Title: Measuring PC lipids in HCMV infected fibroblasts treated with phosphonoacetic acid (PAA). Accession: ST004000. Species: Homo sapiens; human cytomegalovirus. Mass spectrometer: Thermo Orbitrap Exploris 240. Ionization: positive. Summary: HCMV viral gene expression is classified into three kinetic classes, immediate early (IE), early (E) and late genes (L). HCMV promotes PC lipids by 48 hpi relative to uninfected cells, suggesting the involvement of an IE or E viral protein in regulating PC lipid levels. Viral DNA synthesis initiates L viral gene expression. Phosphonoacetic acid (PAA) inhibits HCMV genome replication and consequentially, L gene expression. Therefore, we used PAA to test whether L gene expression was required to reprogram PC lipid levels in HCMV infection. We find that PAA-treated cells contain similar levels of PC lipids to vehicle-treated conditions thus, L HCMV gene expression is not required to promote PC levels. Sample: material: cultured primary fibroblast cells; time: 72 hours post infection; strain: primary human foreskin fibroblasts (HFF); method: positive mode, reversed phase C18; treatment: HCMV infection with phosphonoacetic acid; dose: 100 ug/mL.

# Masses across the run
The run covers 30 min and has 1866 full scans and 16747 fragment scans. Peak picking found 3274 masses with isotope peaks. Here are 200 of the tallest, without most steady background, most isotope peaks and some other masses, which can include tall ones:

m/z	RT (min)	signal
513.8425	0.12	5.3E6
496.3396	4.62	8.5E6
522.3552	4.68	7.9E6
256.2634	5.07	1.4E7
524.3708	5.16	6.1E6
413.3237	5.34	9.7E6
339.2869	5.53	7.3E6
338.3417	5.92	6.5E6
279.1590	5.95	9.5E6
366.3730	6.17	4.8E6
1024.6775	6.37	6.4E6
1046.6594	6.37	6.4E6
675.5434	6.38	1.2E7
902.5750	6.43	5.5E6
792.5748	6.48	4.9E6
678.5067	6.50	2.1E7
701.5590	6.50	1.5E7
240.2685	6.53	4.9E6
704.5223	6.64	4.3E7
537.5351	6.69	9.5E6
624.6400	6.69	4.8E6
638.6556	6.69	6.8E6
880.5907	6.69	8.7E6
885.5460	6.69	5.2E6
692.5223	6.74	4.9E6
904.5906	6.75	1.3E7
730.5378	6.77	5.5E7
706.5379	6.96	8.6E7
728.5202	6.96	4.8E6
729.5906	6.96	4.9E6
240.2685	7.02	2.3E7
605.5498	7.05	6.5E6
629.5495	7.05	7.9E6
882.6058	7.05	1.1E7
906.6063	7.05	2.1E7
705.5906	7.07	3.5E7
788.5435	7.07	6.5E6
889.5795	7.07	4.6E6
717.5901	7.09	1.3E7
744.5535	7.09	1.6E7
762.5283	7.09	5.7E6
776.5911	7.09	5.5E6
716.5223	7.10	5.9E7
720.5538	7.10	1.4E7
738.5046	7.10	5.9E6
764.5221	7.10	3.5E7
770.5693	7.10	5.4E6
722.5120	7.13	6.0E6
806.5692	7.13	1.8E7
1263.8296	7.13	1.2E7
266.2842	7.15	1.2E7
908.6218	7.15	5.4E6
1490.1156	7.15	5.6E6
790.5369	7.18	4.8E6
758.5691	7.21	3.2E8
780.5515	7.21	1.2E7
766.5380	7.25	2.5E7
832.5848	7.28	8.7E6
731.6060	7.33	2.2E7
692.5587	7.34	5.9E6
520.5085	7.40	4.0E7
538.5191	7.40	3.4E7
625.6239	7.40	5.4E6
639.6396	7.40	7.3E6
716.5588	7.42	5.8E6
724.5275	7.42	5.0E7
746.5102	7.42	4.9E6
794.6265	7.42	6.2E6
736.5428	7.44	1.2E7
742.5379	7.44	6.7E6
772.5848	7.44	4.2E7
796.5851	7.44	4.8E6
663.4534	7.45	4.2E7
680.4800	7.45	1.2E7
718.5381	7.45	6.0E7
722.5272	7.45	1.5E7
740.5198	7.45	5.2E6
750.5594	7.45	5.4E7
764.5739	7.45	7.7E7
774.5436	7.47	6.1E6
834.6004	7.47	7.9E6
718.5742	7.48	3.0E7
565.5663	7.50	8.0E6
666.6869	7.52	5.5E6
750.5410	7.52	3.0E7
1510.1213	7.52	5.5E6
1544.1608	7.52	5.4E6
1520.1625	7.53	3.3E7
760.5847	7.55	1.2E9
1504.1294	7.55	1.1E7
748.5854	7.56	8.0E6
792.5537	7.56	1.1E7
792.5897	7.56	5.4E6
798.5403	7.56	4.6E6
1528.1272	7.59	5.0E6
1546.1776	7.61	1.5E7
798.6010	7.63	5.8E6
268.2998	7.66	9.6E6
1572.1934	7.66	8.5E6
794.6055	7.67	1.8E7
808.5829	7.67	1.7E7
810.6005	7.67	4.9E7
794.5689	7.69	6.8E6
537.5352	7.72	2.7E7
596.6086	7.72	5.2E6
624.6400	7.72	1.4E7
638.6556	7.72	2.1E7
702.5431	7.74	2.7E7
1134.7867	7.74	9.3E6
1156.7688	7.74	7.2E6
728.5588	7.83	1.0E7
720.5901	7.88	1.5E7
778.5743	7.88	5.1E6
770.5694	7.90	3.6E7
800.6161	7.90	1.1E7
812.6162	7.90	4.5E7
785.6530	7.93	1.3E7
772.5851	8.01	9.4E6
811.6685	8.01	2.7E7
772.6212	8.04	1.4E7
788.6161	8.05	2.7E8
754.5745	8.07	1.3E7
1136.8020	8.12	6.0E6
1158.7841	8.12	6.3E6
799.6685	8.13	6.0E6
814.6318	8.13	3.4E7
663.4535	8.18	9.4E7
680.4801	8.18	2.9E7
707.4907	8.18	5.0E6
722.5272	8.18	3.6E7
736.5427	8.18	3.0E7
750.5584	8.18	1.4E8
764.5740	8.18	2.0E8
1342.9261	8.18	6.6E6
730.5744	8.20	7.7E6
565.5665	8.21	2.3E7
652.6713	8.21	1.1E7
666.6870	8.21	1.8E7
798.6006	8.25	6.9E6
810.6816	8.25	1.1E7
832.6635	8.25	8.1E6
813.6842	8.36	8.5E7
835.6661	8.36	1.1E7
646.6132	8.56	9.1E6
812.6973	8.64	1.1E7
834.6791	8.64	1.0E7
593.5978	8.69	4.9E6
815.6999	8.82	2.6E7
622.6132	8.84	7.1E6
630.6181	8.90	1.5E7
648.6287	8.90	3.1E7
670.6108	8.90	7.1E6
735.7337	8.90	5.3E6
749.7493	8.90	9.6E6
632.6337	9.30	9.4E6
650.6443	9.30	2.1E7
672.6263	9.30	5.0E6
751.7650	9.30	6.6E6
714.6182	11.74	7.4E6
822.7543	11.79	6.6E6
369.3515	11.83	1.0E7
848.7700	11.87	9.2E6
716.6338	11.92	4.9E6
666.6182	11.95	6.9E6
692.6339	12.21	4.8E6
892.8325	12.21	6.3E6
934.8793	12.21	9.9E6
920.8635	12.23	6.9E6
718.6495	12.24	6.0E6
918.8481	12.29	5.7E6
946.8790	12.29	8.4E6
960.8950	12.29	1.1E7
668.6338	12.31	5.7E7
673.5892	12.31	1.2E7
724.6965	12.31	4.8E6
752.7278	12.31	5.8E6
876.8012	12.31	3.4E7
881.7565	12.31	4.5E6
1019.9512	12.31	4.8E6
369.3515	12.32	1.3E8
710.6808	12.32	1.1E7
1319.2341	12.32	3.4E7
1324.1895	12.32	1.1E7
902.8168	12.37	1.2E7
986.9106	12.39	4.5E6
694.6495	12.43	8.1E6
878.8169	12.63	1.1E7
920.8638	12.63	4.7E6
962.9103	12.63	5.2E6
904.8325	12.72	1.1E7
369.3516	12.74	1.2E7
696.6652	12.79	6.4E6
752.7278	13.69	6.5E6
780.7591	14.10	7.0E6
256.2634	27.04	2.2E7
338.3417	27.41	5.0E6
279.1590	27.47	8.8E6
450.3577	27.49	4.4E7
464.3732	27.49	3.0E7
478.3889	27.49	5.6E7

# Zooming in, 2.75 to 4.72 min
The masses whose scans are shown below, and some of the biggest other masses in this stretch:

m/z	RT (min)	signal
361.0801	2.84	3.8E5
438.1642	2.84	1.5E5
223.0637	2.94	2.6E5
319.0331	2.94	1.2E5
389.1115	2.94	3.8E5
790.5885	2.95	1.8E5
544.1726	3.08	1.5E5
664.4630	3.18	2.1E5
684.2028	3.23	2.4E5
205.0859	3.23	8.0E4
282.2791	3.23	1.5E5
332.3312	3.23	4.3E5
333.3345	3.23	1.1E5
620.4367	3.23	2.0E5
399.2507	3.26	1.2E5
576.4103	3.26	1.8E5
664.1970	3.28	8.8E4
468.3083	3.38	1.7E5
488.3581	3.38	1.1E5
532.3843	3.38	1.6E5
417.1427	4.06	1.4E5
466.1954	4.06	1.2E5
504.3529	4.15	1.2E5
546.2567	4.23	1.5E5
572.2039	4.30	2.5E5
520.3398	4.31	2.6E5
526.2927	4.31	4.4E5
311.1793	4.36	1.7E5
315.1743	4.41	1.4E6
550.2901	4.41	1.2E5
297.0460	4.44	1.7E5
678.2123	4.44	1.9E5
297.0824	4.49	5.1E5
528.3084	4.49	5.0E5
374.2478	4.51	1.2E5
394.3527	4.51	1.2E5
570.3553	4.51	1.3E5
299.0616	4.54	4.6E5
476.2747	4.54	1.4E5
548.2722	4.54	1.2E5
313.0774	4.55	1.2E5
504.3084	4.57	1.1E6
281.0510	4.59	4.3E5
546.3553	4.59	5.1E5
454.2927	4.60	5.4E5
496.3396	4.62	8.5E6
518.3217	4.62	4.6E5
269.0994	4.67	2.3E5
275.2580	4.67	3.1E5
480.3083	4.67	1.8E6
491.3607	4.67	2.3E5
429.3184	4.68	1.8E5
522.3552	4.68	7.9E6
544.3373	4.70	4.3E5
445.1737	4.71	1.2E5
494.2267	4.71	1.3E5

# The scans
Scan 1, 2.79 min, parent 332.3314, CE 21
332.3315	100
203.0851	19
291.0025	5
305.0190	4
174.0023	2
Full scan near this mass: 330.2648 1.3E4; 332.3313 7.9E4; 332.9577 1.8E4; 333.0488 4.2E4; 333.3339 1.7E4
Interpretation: The ion is C23H42N+. A better scan would help confirm this.

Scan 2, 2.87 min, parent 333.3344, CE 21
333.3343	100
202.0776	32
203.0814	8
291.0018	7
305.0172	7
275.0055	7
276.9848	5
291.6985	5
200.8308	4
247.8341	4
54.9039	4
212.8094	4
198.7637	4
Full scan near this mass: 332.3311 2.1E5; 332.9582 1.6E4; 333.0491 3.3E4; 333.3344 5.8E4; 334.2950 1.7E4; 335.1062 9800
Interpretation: The ion is C23H42N+. What was isolated is the M+1 isotope of that ion.

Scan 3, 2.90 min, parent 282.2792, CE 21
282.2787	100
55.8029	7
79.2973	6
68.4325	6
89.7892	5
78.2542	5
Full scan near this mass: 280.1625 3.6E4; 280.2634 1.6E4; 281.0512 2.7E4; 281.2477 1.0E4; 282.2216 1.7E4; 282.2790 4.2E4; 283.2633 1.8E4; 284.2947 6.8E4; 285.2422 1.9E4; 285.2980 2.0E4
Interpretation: The ion is C18H36NO+. A better scan would help confirm this.

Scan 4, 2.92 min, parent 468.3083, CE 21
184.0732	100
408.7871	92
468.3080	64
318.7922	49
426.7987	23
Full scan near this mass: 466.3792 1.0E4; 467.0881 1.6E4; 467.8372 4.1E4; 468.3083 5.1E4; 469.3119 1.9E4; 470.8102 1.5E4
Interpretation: The ion is C22H47NO7P+.

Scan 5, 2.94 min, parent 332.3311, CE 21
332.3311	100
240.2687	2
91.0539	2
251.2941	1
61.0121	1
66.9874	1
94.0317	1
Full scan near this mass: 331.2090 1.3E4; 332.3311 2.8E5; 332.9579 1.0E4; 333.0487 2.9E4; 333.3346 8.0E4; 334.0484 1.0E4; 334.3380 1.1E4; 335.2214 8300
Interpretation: Tentatively Benzyl-dimethyl-tetradecylammonium, CCCCCCCCCCCCCC[N+](C)(C)Cc1ccccc1 or a related isomer (C23H42N, [M]+).

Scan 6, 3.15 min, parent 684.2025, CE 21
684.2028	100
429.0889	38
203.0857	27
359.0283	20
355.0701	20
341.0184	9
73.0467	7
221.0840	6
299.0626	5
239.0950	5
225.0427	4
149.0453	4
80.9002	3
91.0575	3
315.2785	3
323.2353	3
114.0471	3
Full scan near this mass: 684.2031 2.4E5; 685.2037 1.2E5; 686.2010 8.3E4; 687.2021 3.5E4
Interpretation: Likely siloxane background ion.

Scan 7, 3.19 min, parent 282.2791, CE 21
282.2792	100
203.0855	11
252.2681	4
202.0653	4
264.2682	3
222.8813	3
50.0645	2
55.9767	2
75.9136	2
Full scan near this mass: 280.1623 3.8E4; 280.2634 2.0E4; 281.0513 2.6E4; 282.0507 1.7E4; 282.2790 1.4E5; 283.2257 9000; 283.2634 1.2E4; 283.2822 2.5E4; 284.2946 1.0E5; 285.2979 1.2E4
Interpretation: Tentative composition C18H36NO+.

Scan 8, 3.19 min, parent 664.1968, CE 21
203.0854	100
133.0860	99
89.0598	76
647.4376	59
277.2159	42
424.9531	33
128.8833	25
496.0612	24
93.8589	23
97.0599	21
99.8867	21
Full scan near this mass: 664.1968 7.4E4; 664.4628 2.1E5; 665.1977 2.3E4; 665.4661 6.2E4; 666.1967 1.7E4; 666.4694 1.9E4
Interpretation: Candidate ion formulas, none certain: C36H35NNaO8S+, score 0.14. The spectrum may be mixed.

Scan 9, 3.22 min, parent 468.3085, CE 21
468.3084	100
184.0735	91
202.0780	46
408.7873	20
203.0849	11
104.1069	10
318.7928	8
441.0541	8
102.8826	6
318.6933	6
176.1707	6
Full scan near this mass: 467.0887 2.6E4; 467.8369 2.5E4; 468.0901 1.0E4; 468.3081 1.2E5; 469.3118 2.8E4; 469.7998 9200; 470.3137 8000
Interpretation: lysophosphatidylcholine; LPC 14:0; C22H46NO7P; [M+H]+. Branching and the place of the chain on the backbone are not determined.
Assigned peaks: 468.3084 precursor | 184.0735 C5H15NO4P+ | 104.1069 C5H14NO+

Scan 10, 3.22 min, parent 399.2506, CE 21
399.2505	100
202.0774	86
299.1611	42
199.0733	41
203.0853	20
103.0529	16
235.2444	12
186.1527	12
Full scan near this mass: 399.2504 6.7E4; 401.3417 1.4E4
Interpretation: Likely Tri(butoxyethyl)phosphate, CCCCOCCOP(=O)(OCCOCCCC)OCCOCCCC (C18H39O7P, [M+H]+).

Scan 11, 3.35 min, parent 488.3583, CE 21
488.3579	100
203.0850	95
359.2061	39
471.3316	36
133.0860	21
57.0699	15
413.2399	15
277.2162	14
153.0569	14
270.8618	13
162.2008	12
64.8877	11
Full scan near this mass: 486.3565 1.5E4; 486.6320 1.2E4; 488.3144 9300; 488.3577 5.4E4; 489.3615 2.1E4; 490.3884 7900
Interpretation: Tentative composition C26H50NO7+.
Possible structures for C26H46O7 [M+NH4]+ (probability): 22% CC(C)(C)CC(C)(C)c1ccc(OCCOCCOCCOCCOCCOCCO)cc1 | 78% none of these
Assigned peaks: 488.3579 precursor | 471.3316 C26H47O7+ loss of NH3 | 359.2061 C18H31O7+ | 203.0850 C16H11+ | 153.0569 C11H7N+• | 57.0699 C4H9+

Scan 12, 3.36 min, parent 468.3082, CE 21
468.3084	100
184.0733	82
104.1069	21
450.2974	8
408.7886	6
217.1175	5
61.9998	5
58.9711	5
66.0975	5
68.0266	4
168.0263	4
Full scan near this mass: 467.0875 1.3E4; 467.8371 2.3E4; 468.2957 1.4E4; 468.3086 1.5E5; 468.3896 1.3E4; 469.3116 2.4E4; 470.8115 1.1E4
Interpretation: Fragments are those of a lysophosphatidylcholine. Mass fits LPC 14:0, C22H46NO7P, as [M+H]+. The spectrum gives chain length, not branching or attachment site.
Assigned peaks: 468.3084 precursor | 450.2974 C22H45NO6P+ loss of H2O | 184.0733 C5H15NO4P+ | 104.1069 C5H14NO+

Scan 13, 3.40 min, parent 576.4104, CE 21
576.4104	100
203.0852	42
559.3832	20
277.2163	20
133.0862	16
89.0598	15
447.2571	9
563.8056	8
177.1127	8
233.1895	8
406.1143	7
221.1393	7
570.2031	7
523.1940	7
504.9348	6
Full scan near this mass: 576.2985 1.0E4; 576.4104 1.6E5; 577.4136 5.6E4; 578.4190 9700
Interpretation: C30H58NO9+; most likely C30H54O9 as [M+NH4]+. No structure assigned. Likely class: Benzene and substituted derivatives.
Possible structures for C30H54O9 [M+NH4]+ (probability): 49% Anapoe-X-114, CC(C)(C)CC(C)(C)c1ccc(OCCOCCOCCOCCOCCOCCOCCOCCO)cc1 | 51% none of these
Assigned peaks: 576.4104 precursor | 559.3832 C30H55O9+ loss of NH3 | 277.2163 C18H29O2+ | 233.1895 C16H25O+ | 203.0852 C16H11+ | 177.1127 C8H17O4+ | 133.0862 C6H13O3+ | 89.0598 C4H9O2+

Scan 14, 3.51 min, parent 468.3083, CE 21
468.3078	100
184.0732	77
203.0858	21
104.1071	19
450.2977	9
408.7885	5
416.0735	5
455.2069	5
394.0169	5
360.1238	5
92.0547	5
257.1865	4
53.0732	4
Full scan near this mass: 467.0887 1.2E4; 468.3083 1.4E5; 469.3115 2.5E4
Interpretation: Fragments are those of a lysophosphatidylcholine. Mass fits LPC 14:0, C22H46NO7P, as [M+H]+.
Assigned peaks: 468.3078 precursor | 450.2977 C22H45NO6P+ loss of H2O | 184.0732 C5H15NO4P+ | 104.1071 C5H14NO+

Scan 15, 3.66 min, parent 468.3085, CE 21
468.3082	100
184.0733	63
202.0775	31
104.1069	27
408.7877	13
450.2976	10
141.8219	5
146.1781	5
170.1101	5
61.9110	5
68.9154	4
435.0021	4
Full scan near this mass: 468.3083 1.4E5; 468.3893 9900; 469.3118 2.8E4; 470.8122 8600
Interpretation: lysophosphatidylcholine; LPC 14:0; C22H46NO7P; [M+H]+. Branching and the place of the chain on the backbone are not determined.
Assigned peaks: 468.3082 precursor | 450.2976 C22H45NO6P+ loss of H2O | 184.0733 C5H15NO4P+ | 104.1069 C5H14NO+

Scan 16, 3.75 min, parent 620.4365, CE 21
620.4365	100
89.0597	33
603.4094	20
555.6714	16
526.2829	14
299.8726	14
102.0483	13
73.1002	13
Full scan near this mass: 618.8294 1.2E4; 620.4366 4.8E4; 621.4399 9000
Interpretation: Tentative composition C32H62NO10+. A better scan would help confirm this.
Possible structures for C32H58O10 [M+NH4]+ (probability): 26% CCCCCCCCc1ccc(OCCOCCOCCOCCOCCOCCOCCOCCOCCO)cc1 | 74% none of these
Assigned peaks: 620.4365 precursor | 603.4094 C32H59O10+ loss of NH3 | 89.0597 C4H9O2+ | 73.1002 C5H13+

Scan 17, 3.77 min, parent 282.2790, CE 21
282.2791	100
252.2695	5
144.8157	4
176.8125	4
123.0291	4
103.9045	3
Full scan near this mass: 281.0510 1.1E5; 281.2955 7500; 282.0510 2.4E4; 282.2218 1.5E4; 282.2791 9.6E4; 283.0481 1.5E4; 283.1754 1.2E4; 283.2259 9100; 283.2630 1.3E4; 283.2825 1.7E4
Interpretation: Tentative composition C18H36NO+.

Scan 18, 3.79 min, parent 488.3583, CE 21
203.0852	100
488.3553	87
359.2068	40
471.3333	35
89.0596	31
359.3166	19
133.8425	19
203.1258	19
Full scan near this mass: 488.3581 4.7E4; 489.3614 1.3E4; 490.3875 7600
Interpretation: Tentative composition C26H50NO7+. This spectrum alone may not be enough to confirm it.
Possible structures for C26H46O7 [M+NH4]+ (probability): 33% CC(C)(C)CC(C)(C)c1ccc(OCCOCCOCCOCCOCCOCCO)cc1 | 67% none of these
Assigned peaks: 488.3553 precursor | 359.3166 C21H43O4+ | 359.2068 C18H31O7+ | 203.0852 C16H11+

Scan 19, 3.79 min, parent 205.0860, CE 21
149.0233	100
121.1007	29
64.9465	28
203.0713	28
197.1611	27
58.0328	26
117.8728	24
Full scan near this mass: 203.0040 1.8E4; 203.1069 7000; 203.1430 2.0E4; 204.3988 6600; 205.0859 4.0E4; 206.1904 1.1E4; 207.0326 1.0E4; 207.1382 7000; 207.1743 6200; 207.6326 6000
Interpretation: C12H13O3+; most likely C12H12O3 as [M+H]+. No structure assigned.

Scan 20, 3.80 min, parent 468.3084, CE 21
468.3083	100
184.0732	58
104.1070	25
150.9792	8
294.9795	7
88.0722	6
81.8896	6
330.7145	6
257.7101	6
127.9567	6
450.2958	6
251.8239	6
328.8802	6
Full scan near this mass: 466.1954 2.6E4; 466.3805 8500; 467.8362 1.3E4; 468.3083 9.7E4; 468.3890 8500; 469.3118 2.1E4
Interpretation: Fragments are those of a lysophosphatidylcholine. Mass fits LPC 14:0, C22H46NO7P, as [M+H]+. The spectrum gives chain length, not branching or attachment site.
Assigned peaks: 468.3083 precursor | 184.0732 C5H15NO4P+ | 150.9792 C3H4O5P+ | 104.1070 C5H14NO+

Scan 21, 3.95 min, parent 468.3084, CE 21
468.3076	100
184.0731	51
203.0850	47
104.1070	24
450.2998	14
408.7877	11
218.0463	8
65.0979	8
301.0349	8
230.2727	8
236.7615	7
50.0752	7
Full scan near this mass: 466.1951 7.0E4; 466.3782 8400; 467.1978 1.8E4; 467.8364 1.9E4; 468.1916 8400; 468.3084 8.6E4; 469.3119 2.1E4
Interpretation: Level 3: LPC 14:0 | C22H46NO7P | [M+H]+.
Assigned peaks: 468.3076 precursor | 184.0731 C5H15NO4P+ | 104.1070 C5H14NO+

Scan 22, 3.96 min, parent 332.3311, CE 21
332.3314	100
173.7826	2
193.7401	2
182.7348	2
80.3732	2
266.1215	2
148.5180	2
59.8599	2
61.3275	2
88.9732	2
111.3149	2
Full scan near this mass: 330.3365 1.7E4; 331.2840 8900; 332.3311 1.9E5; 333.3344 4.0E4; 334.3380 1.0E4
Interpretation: The ion is C23H42N+. A better scan would help confirm this.

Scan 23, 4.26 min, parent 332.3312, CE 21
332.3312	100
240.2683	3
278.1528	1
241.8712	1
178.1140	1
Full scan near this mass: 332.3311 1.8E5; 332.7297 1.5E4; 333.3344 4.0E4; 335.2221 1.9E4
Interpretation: [M]+ of C23H42N; probably Benzyl-dimethyl-tetradecylammonium, CCCCCCCCCCCCCC[N+](C)(C)Cc1ccccc1 or a near isomer.

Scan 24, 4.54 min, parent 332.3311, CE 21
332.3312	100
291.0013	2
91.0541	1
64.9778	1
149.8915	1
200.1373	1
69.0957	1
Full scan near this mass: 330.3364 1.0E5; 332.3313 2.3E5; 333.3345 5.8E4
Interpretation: The ion is C23H42N+. A better scan would help confirm this.

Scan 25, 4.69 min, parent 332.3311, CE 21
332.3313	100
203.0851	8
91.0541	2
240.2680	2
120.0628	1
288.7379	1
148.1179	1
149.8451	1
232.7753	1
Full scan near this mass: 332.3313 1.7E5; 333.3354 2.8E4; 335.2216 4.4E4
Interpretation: The ion is C23H42N+. A better scan would help confirm this.

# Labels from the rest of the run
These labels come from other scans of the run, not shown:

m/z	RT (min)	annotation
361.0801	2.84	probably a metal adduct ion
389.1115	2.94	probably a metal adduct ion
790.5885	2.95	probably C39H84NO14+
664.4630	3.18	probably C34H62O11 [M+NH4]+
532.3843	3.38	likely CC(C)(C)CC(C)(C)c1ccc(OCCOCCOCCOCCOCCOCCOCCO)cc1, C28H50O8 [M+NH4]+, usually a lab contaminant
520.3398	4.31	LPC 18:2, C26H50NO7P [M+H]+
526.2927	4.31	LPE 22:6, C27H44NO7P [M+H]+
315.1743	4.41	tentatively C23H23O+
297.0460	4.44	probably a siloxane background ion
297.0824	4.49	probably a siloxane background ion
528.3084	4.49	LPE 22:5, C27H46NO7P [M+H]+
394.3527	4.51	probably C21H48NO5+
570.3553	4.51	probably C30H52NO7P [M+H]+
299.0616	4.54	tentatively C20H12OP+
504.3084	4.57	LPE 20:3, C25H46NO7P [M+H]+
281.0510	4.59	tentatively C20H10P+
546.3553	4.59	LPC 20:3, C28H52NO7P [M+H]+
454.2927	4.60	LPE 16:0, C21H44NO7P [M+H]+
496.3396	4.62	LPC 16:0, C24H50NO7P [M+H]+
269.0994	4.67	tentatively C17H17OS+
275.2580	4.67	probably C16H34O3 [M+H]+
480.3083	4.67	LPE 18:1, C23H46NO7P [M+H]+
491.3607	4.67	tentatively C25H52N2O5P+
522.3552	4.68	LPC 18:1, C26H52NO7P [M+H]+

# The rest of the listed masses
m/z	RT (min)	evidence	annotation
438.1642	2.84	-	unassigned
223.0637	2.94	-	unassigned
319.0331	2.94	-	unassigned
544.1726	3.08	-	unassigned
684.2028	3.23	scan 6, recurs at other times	probably a siloxane background ion (perhaps background, or a peak's tail)
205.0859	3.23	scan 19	probably C12H12O3 [M+H]+
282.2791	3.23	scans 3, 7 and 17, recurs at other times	probably C18H36NO+ (perhaps background, or a peak's tail)
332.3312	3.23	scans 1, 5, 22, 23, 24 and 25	likely Benzyl-dimethyl-tetradecylammonium or an isomer, C23H42N [M]+, usually a lab contaminant
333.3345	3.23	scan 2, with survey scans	probably an isotope peak of 332.3312
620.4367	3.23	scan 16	tentatively C32H62NO10+
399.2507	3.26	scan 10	likely Tri(butoxyethyl)phosphate, C18H39O7P [M+H]+, usually a lab contaminant
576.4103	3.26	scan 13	probably C30H54O9 [M+NH4]+
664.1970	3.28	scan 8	unassigned
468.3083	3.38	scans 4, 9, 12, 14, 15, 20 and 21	LPC 14:0, C22H46NO7P [M+H]+
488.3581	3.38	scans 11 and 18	tentatively C26H50NO7+
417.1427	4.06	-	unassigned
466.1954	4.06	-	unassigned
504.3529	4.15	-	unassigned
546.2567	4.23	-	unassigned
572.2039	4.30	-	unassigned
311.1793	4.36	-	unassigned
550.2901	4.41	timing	probably [M+Na]+ of the molecule that gives 528.3084 (LPE 22:5)
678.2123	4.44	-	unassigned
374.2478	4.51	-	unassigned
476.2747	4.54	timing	probably [M+Na]+ of the molecule that gives 454.2927 (LPE 16:0)
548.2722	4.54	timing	probably [M+2Na-H]+ of the molecule that gives 504.3084 (LPE 20:3)
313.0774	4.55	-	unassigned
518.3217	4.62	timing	probably [M+Na]+ of the molecule that gives 496.3396 (LPC 16:0)
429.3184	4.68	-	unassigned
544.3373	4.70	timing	probably [M+Na]+ of the molecule that gives 522.3552 (LPC 18:1)
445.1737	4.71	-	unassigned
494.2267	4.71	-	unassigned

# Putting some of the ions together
- At 4.49 min, 2 masses probably come from one molecule, LPE 22:5 (C27H46NO7P): 528.3084 [M+H]+ and 550.2901 [M+Na]+.
- At 4.57 min, 2 masses probably come from one molecule, LPE 20:3 (C25H46NO7P): 504.3084 [M+H]+ and 548.2722 [M+2Na-H]+.
- At 4.60 min, 2 masses probably come from one molecule, LPE 16:0 (C21H44NO7P): 454.2927 [M+H]+ and 476.2747 [M+Na]+.
- At 4.62 min, 2 masses probably come from one molecule, LPC 16:0 (C24H50NO7P): 496.3396 [M+H]+ and 518.3217 [M+Na]+.
- At 4.68 min, 2 masses probably come from one molecule, LPC 18:1 (C26H52NO7P): 522.3552 [M+H]+ and 544.3373 [M+Na]+.